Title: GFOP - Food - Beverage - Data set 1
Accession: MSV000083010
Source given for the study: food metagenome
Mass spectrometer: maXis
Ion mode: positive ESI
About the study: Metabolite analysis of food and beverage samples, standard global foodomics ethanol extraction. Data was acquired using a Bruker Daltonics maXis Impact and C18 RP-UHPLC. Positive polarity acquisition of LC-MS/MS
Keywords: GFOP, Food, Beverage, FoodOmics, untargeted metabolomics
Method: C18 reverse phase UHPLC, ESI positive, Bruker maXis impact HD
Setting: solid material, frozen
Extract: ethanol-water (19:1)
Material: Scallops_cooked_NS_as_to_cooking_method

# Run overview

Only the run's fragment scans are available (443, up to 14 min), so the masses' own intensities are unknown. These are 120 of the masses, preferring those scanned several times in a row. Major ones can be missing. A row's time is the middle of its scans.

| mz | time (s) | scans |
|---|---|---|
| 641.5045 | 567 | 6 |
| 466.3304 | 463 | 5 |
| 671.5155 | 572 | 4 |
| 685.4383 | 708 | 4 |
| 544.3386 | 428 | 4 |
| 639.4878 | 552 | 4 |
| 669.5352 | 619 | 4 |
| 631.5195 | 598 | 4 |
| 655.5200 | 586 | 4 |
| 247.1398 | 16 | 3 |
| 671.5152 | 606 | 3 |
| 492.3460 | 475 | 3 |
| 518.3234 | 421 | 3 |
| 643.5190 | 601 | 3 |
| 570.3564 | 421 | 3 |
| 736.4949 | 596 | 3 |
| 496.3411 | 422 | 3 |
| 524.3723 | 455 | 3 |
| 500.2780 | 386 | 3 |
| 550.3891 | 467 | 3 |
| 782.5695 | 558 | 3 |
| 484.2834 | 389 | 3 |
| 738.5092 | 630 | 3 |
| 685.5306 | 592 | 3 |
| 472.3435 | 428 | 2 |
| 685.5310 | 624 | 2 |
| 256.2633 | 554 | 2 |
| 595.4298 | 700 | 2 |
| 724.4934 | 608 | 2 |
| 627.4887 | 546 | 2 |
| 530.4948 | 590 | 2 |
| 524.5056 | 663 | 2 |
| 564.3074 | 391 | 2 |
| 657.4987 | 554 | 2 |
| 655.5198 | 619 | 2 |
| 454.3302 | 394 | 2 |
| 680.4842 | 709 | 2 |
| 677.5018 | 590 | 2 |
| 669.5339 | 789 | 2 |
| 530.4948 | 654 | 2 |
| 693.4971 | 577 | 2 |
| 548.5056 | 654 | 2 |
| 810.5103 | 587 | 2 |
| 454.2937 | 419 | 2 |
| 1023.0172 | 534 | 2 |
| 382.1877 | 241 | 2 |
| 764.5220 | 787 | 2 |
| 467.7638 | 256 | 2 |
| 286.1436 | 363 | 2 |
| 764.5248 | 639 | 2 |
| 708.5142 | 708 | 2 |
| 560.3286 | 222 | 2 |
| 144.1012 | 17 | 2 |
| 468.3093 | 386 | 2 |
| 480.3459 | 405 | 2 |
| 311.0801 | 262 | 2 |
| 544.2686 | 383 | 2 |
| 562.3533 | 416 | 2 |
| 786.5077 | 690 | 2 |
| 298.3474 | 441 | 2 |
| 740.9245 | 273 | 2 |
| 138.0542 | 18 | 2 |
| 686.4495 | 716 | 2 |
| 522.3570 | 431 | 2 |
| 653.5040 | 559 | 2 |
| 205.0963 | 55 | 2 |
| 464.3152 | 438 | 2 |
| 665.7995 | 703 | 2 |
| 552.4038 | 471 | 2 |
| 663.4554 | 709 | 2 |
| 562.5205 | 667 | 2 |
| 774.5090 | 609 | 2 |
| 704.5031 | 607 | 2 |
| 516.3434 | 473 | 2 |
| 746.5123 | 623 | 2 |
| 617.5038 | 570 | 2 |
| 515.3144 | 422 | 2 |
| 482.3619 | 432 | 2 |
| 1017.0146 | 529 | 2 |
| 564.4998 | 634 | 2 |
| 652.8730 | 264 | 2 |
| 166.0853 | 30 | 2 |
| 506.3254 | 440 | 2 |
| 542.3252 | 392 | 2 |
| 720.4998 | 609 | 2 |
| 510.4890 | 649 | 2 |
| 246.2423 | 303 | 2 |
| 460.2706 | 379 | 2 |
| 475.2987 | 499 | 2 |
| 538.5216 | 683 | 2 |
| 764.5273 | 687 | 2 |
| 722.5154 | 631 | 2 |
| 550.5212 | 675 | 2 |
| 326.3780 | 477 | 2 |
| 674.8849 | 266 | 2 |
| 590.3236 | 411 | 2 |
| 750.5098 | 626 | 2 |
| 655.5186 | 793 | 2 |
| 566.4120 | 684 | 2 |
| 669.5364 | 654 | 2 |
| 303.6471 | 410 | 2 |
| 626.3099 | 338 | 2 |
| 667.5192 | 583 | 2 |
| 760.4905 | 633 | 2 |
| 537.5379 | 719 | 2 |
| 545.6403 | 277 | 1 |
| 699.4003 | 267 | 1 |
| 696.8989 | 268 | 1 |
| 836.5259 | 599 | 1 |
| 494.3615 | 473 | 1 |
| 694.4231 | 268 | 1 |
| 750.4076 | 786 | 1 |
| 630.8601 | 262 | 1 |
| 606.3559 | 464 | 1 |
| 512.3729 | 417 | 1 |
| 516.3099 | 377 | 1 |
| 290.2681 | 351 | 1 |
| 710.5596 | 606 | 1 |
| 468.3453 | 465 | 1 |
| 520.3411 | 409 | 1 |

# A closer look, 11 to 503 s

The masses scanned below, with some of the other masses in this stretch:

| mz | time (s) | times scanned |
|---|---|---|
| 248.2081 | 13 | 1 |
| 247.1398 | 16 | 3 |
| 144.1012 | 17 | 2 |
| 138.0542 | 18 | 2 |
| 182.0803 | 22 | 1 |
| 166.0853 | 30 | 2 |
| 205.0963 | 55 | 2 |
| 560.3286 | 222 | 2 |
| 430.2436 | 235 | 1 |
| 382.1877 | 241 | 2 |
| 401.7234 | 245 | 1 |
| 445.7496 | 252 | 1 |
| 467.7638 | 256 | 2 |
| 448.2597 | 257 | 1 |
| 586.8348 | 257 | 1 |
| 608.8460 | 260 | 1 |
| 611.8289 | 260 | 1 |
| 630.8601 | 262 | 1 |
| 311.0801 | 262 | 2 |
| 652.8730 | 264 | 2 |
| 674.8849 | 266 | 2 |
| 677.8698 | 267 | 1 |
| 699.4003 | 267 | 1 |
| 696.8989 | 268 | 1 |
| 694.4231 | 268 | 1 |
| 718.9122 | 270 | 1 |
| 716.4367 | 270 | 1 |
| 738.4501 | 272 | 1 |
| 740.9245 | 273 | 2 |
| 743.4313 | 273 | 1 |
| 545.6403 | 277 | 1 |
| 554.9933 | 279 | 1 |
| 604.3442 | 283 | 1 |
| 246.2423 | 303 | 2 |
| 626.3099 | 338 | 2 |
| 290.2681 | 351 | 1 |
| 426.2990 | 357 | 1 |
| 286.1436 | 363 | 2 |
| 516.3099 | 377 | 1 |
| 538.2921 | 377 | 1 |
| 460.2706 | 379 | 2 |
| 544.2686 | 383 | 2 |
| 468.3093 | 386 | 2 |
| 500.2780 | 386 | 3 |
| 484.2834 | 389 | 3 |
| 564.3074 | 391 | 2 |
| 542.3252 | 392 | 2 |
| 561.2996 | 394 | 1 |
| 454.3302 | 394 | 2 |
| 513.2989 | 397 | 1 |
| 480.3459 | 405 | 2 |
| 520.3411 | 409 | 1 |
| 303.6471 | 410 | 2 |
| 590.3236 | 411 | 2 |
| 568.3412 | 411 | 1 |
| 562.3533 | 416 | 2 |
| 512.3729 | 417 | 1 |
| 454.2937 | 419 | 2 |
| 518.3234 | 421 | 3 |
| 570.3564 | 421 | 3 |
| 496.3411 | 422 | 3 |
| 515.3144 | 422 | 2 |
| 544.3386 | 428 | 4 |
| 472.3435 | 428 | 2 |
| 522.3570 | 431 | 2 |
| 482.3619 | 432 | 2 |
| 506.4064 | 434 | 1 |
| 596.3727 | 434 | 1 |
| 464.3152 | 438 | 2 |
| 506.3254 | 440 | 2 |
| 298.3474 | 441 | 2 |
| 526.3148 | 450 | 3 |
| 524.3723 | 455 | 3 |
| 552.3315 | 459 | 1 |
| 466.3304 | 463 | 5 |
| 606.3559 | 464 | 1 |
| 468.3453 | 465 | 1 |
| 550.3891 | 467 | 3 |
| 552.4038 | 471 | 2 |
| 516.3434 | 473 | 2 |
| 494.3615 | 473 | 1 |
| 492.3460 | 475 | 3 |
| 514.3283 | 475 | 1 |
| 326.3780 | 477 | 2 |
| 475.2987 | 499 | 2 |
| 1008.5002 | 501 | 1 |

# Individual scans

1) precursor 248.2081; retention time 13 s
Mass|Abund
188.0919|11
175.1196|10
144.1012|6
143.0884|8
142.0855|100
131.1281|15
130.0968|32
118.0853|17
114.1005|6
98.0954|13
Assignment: Low-mass fragments fit 131.1281 C5H15N4+, 130.0968 C5H12N3O+, 98.0954 C6H12N+.

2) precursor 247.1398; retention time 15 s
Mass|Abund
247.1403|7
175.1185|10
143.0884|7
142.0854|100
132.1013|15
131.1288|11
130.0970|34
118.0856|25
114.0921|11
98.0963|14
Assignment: Tentative: Octopine (C9H18N4O4, [M+H]+), C(CCN=C(N)N)C(NC(C)C(=O)O)C(=O)O, or a close isomer.
Annotated peaks: 247.1403: C9H19N4O4+ (precursor) | 175.1185: C6H15N4O2+ | 142.0854: C7H12NO2+ | 130.0970: C5H12N3O+ | 98.0963: C6H12N+

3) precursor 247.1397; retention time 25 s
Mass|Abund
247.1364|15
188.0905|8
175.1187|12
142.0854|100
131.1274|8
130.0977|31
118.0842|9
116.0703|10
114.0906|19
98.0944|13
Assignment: Formula C9H18N4O4, ion [M+H]+. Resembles Octopine (CC(NC(CCCN=C(N)N)C(=O)O)C(=O)O) but not peak for peak; possibly an isomer. Belongs to Organic acids and derivatives > Carboxylic acids and derivatives.
Annotated peaks: 247.1364: C9H19N4O4+ (precursor) | 188.0905: C8H14NO4+ | 175.1187: C6H15N4O2+ | 142.0854: C7H12NO2+ | 130.0977: C5H12N3O+ | 116.0703: C5H10NO2+

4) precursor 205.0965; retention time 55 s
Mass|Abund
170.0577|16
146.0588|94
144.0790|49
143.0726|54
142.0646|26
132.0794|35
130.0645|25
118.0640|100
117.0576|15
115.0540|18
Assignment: Neutral formula C11H12N2O2 ([M+H]+); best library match Tryptophan, SMILES NC(Cc1c[nH]c2ccccc12)C(=O)O. Compound class: Organoheterocyclic compounds > Indoles and derivatives.
Annotated peaks: 146.0588: C9H8NO+ | 143.0726: C10H9N+• | 142.0646: C10H8N+ | 132.0794: C9H10N+ (piece *Cc1c[nH]c2ccccc12) | 130.0645: C9H8N+ indolylmethyl (quinolinium) | 118.0640: C8H8N+ (piece *c1c[nH]c2ccccc12) | 117.0576: C8H7N+• | 115.0540: C9H7+

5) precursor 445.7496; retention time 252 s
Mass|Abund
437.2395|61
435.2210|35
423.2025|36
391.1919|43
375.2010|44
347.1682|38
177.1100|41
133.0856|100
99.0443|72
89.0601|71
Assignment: Low-mass fragments fit 133.0856 C6H13O3+, 99.0443 C5H7O2+, 89.0601 C4H9O2+. Often a marker: 133.0856 (polyethylene glycol unit), 89.0601 (polyethylene glycol unit); isomers are possible.

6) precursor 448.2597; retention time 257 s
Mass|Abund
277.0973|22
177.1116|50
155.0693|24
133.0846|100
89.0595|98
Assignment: Low-mass fragments fit 89.0595 C4H9O2+. Often a marker: 89.0595 (polyethylene glycol unit); isomers are possible.

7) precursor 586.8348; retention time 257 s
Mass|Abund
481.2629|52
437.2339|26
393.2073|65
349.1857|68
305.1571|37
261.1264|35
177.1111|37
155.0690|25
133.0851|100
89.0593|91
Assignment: Low-mass fragments fit 89.0593 C4H9O2+. Often a marker: 89.0593 (polyethylene glycol unit); isomers are possible.

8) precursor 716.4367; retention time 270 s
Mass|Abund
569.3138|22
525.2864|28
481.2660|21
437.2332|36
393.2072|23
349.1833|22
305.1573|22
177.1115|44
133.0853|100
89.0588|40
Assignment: Low-mass fragments fit 89.0588 C4H9O2+. Often a marker: 89.0588 (polyethylene glycol unit); isomers are possible.

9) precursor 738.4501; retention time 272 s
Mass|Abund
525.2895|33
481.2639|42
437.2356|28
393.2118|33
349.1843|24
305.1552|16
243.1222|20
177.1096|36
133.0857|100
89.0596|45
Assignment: Low-mass fragments fit 133.0857 C6H13O3+, 89.0596 C4H9O2+. Often a marker: 133.0857 (polyethylene glycol unit), 89.0596 (polyethylene glycol unit); isomers are possible.

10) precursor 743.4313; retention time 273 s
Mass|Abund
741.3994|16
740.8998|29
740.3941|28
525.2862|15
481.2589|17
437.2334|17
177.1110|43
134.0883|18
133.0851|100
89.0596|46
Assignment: Low-mass fragments fit 89.0596 C4H9O2+. Often a marker: 89.0596 (polyethylene glycol unit); isomers are possible.

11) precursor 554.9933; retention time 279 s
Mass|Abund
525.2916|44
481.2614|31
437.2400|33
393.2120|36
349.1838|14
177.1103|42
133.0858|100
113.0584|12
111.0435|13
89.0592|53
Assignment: Low-mass fragments fit 133.0858 C6H13O3+, 111.0435 C6H7O2+, 89.0592 C4H9O2+. Often a marker: 133.0858 (polyethylene glycol unit), 89.0592 (polyethylene glycol unit); isomers are possible.

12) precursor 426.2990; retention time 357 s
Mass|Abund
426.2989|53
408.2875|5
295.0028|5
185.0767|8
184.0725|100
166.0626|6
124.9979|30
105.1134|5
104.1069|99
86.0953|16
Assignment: Tentatively the lipid LPC O-12:0 (C20H44NO6P, [M+H]+). Confidence 0.55.
Annotated peaks: 426.2989: C20H45NO6P+ (precursor) | 408.2875: C20H43NO5P+ | 184.0725: C5H15NO4P+ | 166.0626: C5H13NO3P+ | 104.1069: C5H14NO+ | 86.0953: C5H12N+

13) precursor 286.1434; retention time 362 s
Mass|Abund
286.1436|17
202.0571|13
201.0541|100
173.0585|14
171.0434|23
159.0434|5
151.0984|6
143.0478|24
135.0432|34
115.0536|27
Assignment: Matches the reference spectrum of Piperine. Formula C17H19NO3, ion [M+H]+, structure O=C(C=CC=Cc1ccc2c(c1)OCO2)N1CCCCC1.
Annotated peaks: 286.1436: C17H20NO3+ (precursor) | 201.0541: C12H9O3+ (piece *C(=O)C=CC=Cc1ccc2c(c1)OCO2) | 173.0585: C11H9O2+ (piece *C=CC=Cc1ccc2c(c1)OCO2) | 171.0434: C11H7O2+ | 159.0434: C10H7O2+ | 143.0478: C10H7O+ | 135.0432: C8H7O2+ | 115.0536: C9H7+

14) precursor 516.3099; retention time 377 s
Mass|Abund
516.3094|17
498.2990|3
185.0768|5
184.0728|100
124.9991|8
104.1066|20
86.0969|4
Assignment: Lipid: LPC 18:4 (C26H46NO7P, [M+H]+).
Annotated peaks: 516.3094: C26H47NO7P+ (precursor) | 184.0728: C5H15NO4P+ | 124.9991: C2H6O4P+ | 104.1066: C5H14NO+ | 86.0969: C5H12N+

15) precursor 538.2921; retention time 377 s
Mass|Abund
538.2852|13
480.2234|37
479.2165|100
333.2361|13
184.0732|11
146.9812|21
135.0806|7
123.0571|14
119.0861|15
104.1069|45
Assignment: Comes out with scan 14, and the two masses fit one molecule, C26H46NO7P, as [M+H]+ there and [M+Na]+ here. Likely the lipid LPC 18:4 (C26H46NO7P, [M+Na]+). Confidence 0.78.
Annotated peaks: 538.2852: C26H46NNaO7P+ (precursor) | 480.2234: C23H38NaO7P+• | 479.2165: C23H37NaO7P+ | 146.9812: C2H5NaO4P+ | 135.0806: C9H11O+ | 119.0861: C9H11+ | 104.1069: C5H14NO+

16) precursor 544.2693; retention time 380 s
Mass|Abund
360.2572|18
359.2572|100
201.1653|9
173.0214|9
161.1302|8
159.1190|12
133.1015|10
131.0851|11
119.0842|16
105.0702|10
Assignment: Ion formula C26H43NO9P+; adduct and structure open. Confidence 1.00. Class: Glycerophospholipids.
Annotated peaks: 359.2572: C23H35O3+ | 133.1015: C10H13+ | 131.0851: C10H11+ | 119.0842: C9H11+ | 105.0702: C8H9+

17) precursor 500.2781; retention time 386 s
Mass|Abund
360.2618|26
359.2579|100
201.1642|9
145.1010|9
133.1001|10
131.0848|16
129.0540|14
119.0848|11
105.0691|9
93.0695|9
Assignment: Fragments are those of a lysophosphatidylethanolamine. Mass fits LPE 20:5, C25H42NO7P, as [M+H]+. The chain is known only by its carbons and double bonds.
Annotated peaks: 359.2579: C23H35O3+ | 145.1010: C11H13+ | 133.1001: C10H13+ | 131.0848: C10H11+ | 129.0540: C6H9O3+ | 119.0848: C9H11+ | 105.0691: C8H9+ | 93.0695: C7H9+

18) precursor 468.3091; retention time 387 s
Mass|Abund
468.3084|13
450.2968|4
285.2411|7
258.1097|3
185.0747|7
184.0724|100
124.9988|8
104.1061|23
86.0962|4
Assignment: Fragments are those of a lysophosphatidylcholine. Mass fits LPC 14:0, C22H46NO7P, as [M+H]+. The spectrum gives chain length, not branching or attachment site.
Annotated peaks: 468.3084: C22H47NO7P+ (precursor) | 450.2968: C22H45NO6P+ | 285.2411: C17H33O3+ | 184.0724: C5H15NO4P+ | 124.9988: C2H6O4P+ | 104.1061: C5H14NO+

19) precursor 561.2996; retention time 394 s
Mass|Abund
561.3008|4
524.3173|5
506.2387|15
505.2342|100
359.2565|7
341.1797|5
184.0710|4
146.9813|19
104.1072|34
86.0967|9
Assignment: Precursor loses C4H8 to 505.2342. Low-mass fragments fit 104.1072 C5H14NO+, 86.0967 C5H12N+. Often a marker: 104.1072 (choline); isomers are possible.

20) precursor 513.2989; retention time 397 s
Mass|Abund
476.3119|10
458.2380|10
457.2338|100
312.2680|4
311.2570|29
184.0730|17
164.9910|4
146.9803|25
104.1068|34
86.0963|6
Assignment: Precursor loses C4H8 to 457.2338. Low-mass fragments fit 104.1068 C5H14NO+, 86.0963 C5H12N+. Often a marker: 104.1068 (choline); isomers are possible.

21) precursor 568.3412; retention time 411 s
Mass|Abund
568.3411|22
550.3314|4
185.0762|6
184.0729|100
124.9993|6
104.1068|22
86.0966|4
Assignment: [M+H]+ of LPC 22:6, C30H50NO7P (rule-based lipid annotation).
Annotated peaks: 568.3411: C30H51NO7P+ (precursor) | 184.0729: C5H15NO4P+ | 124.9993: C2H6O4P+ | 104.1068: C5H14NO+

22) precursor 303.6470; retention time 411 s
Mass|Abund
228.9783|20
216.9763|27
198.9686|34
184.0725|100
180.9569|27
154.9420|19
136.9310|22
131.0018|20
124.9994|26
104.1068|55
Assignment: Unassigned.

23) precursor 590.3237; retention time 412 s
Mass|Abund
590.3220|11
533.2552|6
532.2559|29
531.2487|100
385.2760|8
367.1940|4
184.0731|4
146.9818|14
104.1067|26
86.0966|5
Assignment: Elutes with scan 21, and the two masses fit one molecule, C30H50NO7P, as [M+H]+ there and [M+Na]+ here. Tentatively the lipid LPC 22:6 (C30H50NO7P, [M+Na]+). Confidence 0.63.
Annotated peaks: 590.3220: C30H50NNaO7P+ (precursor) | 532.2559: C27H42NaO7P+• | 531.2487: C27H41NaO7P+ | 146.9818: C2H5NaO4P+ | 104.1067: C5H14NO+ | 86.0966: C5H12N+

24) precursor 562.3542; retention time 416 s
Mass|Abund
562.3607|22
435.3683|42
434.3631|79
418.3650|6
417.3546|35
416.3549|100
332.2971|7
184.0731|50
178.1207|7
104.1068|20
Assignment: Ion formula C28H53NO8P+; adduct and structure open. Confidence 0.91. Class: Glycerophospholipids. This scan alone may not settle the call.
Annotated peaks: 434.3631: C27H48NO3+ | 418.3650: C27H48NO2+ | 417.3546: C24H49O5+ | 184.0731: C5H15NO4P+ | 104.1068: C5H14NO+

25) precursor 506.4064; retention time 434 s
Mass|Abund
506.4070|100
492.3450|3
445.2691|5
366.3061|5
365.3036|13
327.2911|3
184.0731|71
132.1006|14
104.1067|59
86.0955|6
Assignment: Low-mass fragments fit 104.1067 C5H14NO+, 86.0955 C5H12N+. Often a marker: 104.1067 (choline); isomers are possible.

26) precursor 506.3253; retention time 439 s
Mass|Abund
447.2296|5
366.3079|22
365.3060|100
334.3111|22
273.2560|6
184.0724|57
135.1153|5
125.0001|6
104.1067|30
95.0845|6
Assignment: Ion formula C25H49NO7P+; adduct and structure open. This scan alone may not settle the call.

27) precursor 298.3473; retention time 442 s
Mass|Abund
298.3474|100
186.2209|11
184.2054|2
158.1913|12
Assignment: Ion formula C20H44N+; adduct and structure open. Confidence 1.00. Class: Organonitrogen compounds.
Annotated peaks: 298.3474: C20H44N+ (precursor) | 186.2209: C12H28N+ | 184.2054: C12H26N+

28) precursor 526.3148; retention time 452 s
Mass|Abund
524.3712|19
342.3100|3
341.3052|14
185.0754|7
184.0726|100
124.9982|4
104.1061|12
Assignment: Tentatively the lipid LPS 18:0 (C24H48NO9P, [M+H]+). Confidence 0.55.
Annotated peaks: 341.3052: C21H41O3+ | 184.0726: C5H15NO4P+ | 104.1061: C5H14NO+

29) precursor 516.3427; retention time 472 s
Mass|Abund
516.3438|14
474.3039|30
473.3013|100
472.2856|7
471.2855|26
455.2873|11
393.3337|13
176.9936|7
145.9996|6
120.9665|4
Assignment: Best ion formula, uncertain: C25H52NNaO6P+. Another ion of the same compound would help confirm this.

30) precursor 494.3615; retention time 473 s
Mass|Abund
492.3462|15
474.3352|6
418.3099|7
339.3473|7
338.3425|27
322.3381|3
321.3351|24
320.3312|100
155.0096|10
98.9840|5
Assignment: Likely the lipid LPE O-20:1 (C25H52NO6P, [M+H]+). Confidence 0.82.
Annotated peaks: 320.3312: C22H42N+ | 155.0096: C3H8O5P+ | 98.9840: H4O4P+

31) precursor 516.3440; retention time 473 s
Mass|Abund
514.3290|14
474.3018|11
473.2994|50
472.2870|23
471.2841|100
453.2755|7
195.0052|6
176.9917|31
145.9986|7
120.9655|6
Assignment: Comes out with scan 30, and the two masses fit one molecule, C25H52NO6P, as [M+H]+ there and [M+Na]+ here. Tentatively the lipid LPE O-20:1 (C25H52NO6P, [M+Na]+). Confidence 0.61.
Annotated peaks: 473.2994: C23H47NaO6P+ | 471.2841: C23H45NaO6P+ | 176.9917: C3H7NaO5P+

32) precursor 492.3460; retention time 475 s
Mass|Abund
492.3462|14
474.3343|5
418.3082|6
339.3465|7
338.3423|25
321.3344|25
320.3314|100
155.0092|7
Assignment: Likely the lipid LPE O-20:2 (C25H50NO6P, [M+H]+). Confidence 0.88.
Annotated peaks: 492.3462: C25H51NO6P+ (precursor) | 474.3343: C25H49NO5P+ | 418.3082: C22H45NO4P+ | 320.3314: C22H42N+ | 155.0092: C3H8O5P+

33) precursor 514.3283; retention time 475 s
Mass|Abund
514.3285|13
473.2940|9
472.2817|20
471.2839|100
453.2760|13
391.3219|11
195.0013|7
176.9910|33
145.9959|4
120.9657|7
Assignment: Elutes with scan 32, and the two masses fit one molecule, C25H50NO6P, as [M+H]+ there and [M+Na]+ here. Likely the lipid LPE O-20:2 (C25H50NO6P, [M+Na]+). Another ion of the same compound would help confirm this. Confidence 0.82.
Annotated peaks: 514.3285: C25H50NNaO6P+ (precursor) | 471.2839: C23H45NaO6P+ | 195.0013: C3H9NaO6P+ | 176.9910: C3H7NaO5P+

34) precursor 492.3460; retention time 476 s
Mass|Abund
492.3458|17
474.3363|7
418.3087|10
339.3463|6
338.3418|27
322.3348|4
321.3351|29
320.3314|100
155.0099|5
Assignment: Likely the lipid LPE O-20:2 (C25H50NO6P, [M+H]+). Confidence 0.88.
Annotated peaks: 492.3458: C25H51NO6P+ (precursor) | 338.3418: C22H44NO+ | 320.3314: C22H42N+ | 155.0099: C3H8O5P+

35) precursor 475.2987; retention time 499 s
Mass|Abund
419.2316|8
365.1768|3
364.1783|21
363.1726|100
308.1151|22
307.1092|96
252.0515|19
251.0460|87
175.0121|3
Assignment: Likely formula C28H43O4P ([M+H]+, ion C28H44O4P+). Confidence 0.90. Class: Organic phosphoric acids and derivatives.
Annotated peaks: 419.2316: C24H36O4P+ | 307.1092: C16H20O4P+ | 251.0460: C12H12O4P+

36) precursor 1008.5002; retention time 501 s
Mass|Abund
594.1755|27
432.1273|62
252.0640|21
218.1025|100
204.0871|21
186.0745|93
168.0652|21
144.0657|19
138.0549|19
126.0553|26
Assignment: Low-mass fragments fit 168.0652 C8H10NO3+, 144.0657 C6H10NO3+, 138.0549 C7H8NO2+, 126.0553 C6H8NO2+.

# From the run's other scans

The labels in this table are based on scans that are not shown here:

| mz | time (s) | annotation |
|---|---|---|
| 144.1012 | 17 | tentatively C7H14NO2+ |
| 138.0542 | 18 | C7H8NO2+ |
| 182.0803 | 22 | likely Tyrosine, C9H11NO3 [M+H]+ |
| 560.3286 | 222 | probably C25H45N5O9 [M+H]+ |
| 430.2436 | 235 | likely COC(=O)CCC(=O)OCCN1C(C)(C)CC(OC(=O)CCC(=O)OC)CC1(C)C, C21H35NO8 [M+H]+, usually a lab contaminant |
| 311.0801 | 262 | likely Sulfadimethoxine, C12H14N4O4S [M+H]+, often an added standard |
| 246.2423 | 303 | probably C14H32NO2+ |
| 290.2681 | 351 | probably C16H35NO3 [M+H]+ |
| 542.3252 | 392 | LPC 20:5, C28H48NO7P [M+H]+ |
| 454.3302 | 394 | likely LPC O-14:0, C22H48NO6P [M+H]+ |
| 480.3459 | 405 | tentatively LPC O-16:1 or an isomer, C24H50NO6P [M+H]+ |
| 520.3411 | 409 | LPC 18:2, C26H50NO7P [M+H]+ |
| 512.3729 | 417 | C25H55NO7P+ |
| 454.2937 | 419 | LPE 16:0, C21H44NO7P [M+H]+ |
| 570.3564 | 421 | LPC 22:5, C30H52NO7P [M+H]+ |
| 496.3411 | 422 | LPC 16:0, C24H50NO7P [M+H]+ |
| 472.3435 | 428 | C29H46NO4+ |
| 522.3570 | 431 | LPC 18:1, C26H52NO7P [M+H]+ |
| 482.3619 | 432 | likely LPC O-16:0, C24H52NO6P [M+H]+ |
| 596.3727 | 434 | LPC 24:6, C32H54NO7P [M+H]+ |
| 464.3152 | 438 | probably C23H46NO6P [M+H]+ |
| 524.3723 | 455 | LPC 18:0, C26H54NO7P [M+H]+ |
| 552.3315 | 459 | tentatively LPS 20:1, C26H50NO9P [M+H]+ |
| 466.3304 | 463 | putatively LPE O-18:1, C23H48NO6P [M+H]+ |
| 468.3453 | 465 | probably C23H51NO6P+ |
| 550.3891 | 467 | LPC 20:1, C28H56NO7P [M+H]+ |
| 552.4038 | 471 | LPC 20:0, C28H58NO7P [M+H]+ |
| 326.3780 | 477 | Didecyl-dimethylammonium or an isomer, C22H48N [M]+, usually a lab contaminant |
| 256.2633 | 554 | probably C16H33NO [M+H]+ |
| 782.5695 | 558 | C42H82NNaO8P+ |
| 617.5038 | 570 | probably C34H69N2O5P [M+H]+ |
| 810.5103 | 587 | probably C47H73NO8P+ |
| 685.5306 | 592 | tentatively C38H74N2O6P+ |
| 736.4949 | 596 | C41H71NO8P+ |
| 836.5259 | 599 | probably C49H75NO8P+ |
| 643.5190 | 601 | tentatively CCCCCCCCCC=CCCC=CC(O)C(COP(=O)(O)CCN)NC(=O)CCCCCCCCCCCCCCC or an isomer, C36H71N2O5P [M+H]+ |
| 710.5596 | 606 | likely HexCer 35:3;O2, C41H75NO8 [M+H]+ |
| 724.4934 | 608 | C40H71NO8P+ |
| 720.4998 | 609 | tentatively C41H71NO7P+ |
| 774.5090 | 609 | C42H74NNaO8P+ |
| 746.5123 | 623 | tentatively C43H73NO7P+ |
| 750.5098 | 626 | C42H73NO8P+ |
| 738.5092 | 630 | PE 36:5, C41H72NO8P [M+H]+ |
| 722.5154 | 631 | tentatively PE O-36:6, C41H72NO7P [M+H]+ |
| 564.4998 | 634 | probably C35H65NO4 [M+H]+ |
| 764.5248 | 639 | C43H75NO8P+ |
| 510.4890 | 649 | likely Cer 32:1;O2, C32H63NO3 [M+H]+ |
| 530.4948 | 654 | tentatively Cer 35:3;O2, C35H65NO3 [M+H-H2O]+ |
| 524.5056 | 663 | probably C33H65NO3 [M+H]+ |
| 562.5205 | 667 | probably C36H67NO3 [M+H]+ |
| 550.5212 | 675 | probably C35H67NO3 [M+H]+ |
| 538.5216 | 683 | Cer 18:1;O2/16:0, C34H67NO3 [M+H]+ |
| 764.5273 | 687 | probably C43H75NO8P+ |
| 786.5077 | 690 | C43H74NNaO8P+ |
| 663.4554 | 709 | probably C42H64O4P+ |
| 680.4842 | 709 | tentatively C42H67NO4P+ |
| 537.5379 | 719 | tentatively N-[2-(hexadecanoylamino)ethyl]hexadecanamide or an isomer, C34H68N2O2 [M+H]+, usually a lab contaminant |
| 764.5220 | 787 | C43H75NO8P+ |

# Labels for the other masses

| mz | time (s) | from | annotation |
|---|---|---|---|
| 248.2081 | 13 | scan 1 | unassigned |
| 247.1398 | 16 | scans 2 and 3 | tentatively Octopine or an isomer, C9H18N4O4 [M+H]+ |
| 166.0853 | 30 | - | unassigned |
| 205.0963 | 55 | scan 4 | putatively Tryptophan, C11H12N2O2 [M+H]+ |
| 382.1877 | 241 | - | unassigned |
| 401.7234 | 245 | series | likely a PEG-type polymer or detergent, one of a series 44.026 Da apart in neutral mass |
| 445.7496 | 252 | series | likely a PEG-type polymer or detergent, one of a series 44.026 Da apart in neutral mass |
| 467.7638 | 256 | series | likely a PEG-type polymer or detergent, one of a series 44.026 Da apart in neutral mass |
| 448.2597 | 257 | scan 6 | unassigned |
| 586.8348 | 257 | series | likely a PEG-type polymer or detergent, one of a series 44.026 Da apart in neutral mass |
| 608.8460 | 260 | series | likely a PEG-type polymer or detergent, one of a series 44.026 Da apart in neutral mass |
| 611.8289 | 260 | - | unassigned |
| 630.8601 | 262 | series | likely a PEG-type polymer or detergent, one of a series 44.026 Da apart in neutral mass |
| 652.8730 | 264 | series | likely a PEG-type polymer or detergent, one of a series 44.026 Da apart in neutral mass |
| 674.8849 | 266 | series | likely a PEG-type polymer or detergent, one of a series 44.026 Da apart in neutral mass |
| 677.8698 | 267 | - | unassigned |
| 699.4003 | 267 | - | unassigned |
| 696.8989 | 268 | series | likely a PEG-type polymer or detergent, one of a series 44.026 Da apart in neutral mass |
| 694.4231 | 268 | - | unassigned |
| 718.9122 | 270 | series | likely a PEG-type polymer or detergent, one of a series 44.026 Da apart in neutral mass |
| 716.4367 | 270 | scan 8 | unassigned |
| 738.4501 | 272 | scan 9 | unassigned |
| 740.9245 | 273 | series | likely a PEG-type polymer or detergent, one of a series 44.026 Da apart in neutral mass |
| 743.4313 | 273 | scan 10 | unassigned |
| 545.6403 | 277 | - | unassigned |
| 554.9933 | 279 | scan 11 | unassigned |
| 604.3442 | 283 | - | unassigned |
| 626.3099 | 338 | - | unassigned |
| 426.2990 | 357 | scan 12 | tentatively LPC O-12:0, C20H44NO6P [M+H]+, often an added standard |
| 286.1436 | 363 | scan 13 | putatively Piperine, C17H19NO3 [M+H]+ |
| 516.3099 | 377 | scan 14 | LPC 18:4, C26H46NO7P [M+H]+ |
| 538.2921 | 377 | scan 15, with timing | probably [M+Na]+ of the molecule that gives 516.3099 (LPC 18:4) |
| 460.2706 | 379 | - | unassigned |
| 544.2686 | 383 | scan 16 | C26H43NO9P+ |
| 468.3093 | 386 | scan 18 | LPC 14:0, C22H46NO7P [M+H]+ |
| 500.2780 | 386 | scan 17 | LPE 20:5, C25H42NO7P [M+H]+ |
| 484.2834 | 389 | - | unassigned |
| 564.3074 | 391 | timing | probably [M+Na]+ of the molecule that gives 542.3252 (LPC 20:5) |
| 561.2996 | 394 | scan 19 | unassigned |
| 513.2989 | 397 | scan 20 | unassigned |
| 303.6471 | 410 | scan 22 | unassigned |
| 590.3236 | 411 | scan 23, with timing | probably [M+Na]+ of the molecule that gives 568.3412 (LPC 22:6) |
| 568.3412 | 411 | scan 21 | LPC 22:6, C30H50NO7P [M+H]+ |
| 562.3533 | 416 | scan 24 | probably C28H53NO8P+ |
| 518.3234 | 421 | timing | probably [M+Na]+ of the molecule that gives 496.3411 (LPC 16:0) |
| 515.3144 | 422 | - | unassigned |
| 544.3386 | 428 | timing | probably [M+Na]+ of the molecule that gives 522.3570 (LPC 18:1) |
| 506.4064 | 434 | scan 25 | unassigned |
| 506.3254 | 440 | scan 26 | probably C25H49NO7P+ |
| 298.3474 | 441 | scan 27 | C20H44N+ |
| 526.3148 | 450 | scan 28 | tentatively LPS 18:0, C24H48NO9P [M+H]+ |
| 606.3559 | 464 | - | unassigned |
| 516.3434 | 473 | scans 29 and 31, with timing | probably [M+Na]+ of the molecule that gives 494.3615 (likely LPE O-20:1) |
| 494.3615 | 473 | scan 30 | likely LPE O-20:1, C25H52NO6P [M+H]+ |
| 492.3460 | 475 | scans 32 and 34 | likely LPE O-20:2, C25H50NO6P [M+H]+ |
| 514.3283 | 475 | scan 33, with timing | probably [M+Na]+ of the molecule that gives 492.3460 (likely LPE O-20:2) |
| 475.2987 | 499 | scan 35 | probably C28H43O4P [M+H]+ |
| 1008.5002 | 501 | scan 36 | unassigned |
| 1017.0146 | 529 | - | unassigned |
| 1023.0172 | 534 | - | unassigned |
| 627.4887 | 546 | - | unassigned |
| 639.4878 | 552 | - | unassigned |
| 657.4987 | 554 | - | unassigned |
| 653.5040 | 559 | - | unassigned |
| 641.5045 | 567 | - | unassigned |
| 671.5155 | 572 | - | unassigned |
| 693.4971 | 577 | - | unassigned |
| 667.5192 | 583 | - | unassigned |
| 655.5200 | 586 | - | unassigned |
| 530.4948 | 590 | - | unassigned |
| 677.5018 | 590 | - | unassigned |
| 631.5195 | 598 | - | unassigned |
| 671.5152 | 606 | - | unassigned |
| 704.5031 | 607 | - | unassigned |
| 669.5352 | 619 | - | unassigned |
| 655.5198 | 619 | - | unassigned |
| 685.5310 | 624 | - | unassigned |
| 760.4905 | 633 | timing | probably [M+Na]+ of the molecule that gives 738.5092 (PE 36:5) |
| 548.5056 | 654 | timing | probably [M+H]+ of the molecule that gives 530.4948 (tentatively Cer 35:3;O2) |
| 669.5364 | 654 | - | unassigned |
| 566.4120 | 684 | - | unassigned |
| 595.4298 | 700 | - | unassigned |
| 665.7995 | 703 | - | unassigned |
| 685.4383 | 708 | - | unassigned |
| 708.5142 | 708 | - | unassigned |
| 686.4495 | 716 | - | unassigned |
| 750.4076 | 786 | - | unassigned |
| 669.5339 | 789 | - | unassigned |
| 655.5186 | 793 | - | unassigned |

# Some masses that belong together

- At 377 s, 2 masses probably come from one molecule, LPC 18:4 (C26H46NO7P): 516.3099 [M+H]+ and 538.2921 [M+Na]+.
- At 392 s, 2 masses probably come from one molecule, LPC 20:5 (C28H48NO7P): 542.3252 [M+H]+ and 564.3074 [M+Na]+.
- At 411 s, 2 masses probably come from one molecule, LPC 22:6 (C30H50NO7P): 568.3412 [M+H]+ and 590.3236 [M+Na]+.
- At 422 s, 2 masses probably come from one molecule, LPC 16:0 (C24H50NO7P): 496.3411 [M+H]+ and 518.3234 [M+Na]+.
- At 431 s, 2 masses probably come from one molecule, LPC 18:1 (C26H52NO7P): 522.3570 [M+H]+ and 544.3386 [M+Na]+.
- At 473 s, 2 masses probably come from one molecule, likely LPE O-20:1 (C25H52NO6P): 494.3615 [M+H]+ and 516.3434 [M+Na]+.
- At 475 s, 2 masses probably come from one molecule, likely LPE O-20:2 (C25H50NO6P): 492.3460 [M+H]+ and 514.3283 [M+Na]+.
- At 630 s, 2 masses probably come from one molecule, PE 36:5 (C41H72NO8P): 738.5092 [M+H]+ and 760.4905 [M+Na]+.
- At 654 s, 2 masses probably come from one molecule, tentatively Cer 35:3;O2 (C35H65NO3): 530.4948 [M+H-H2O]+ and 548.5056 [M+H]+.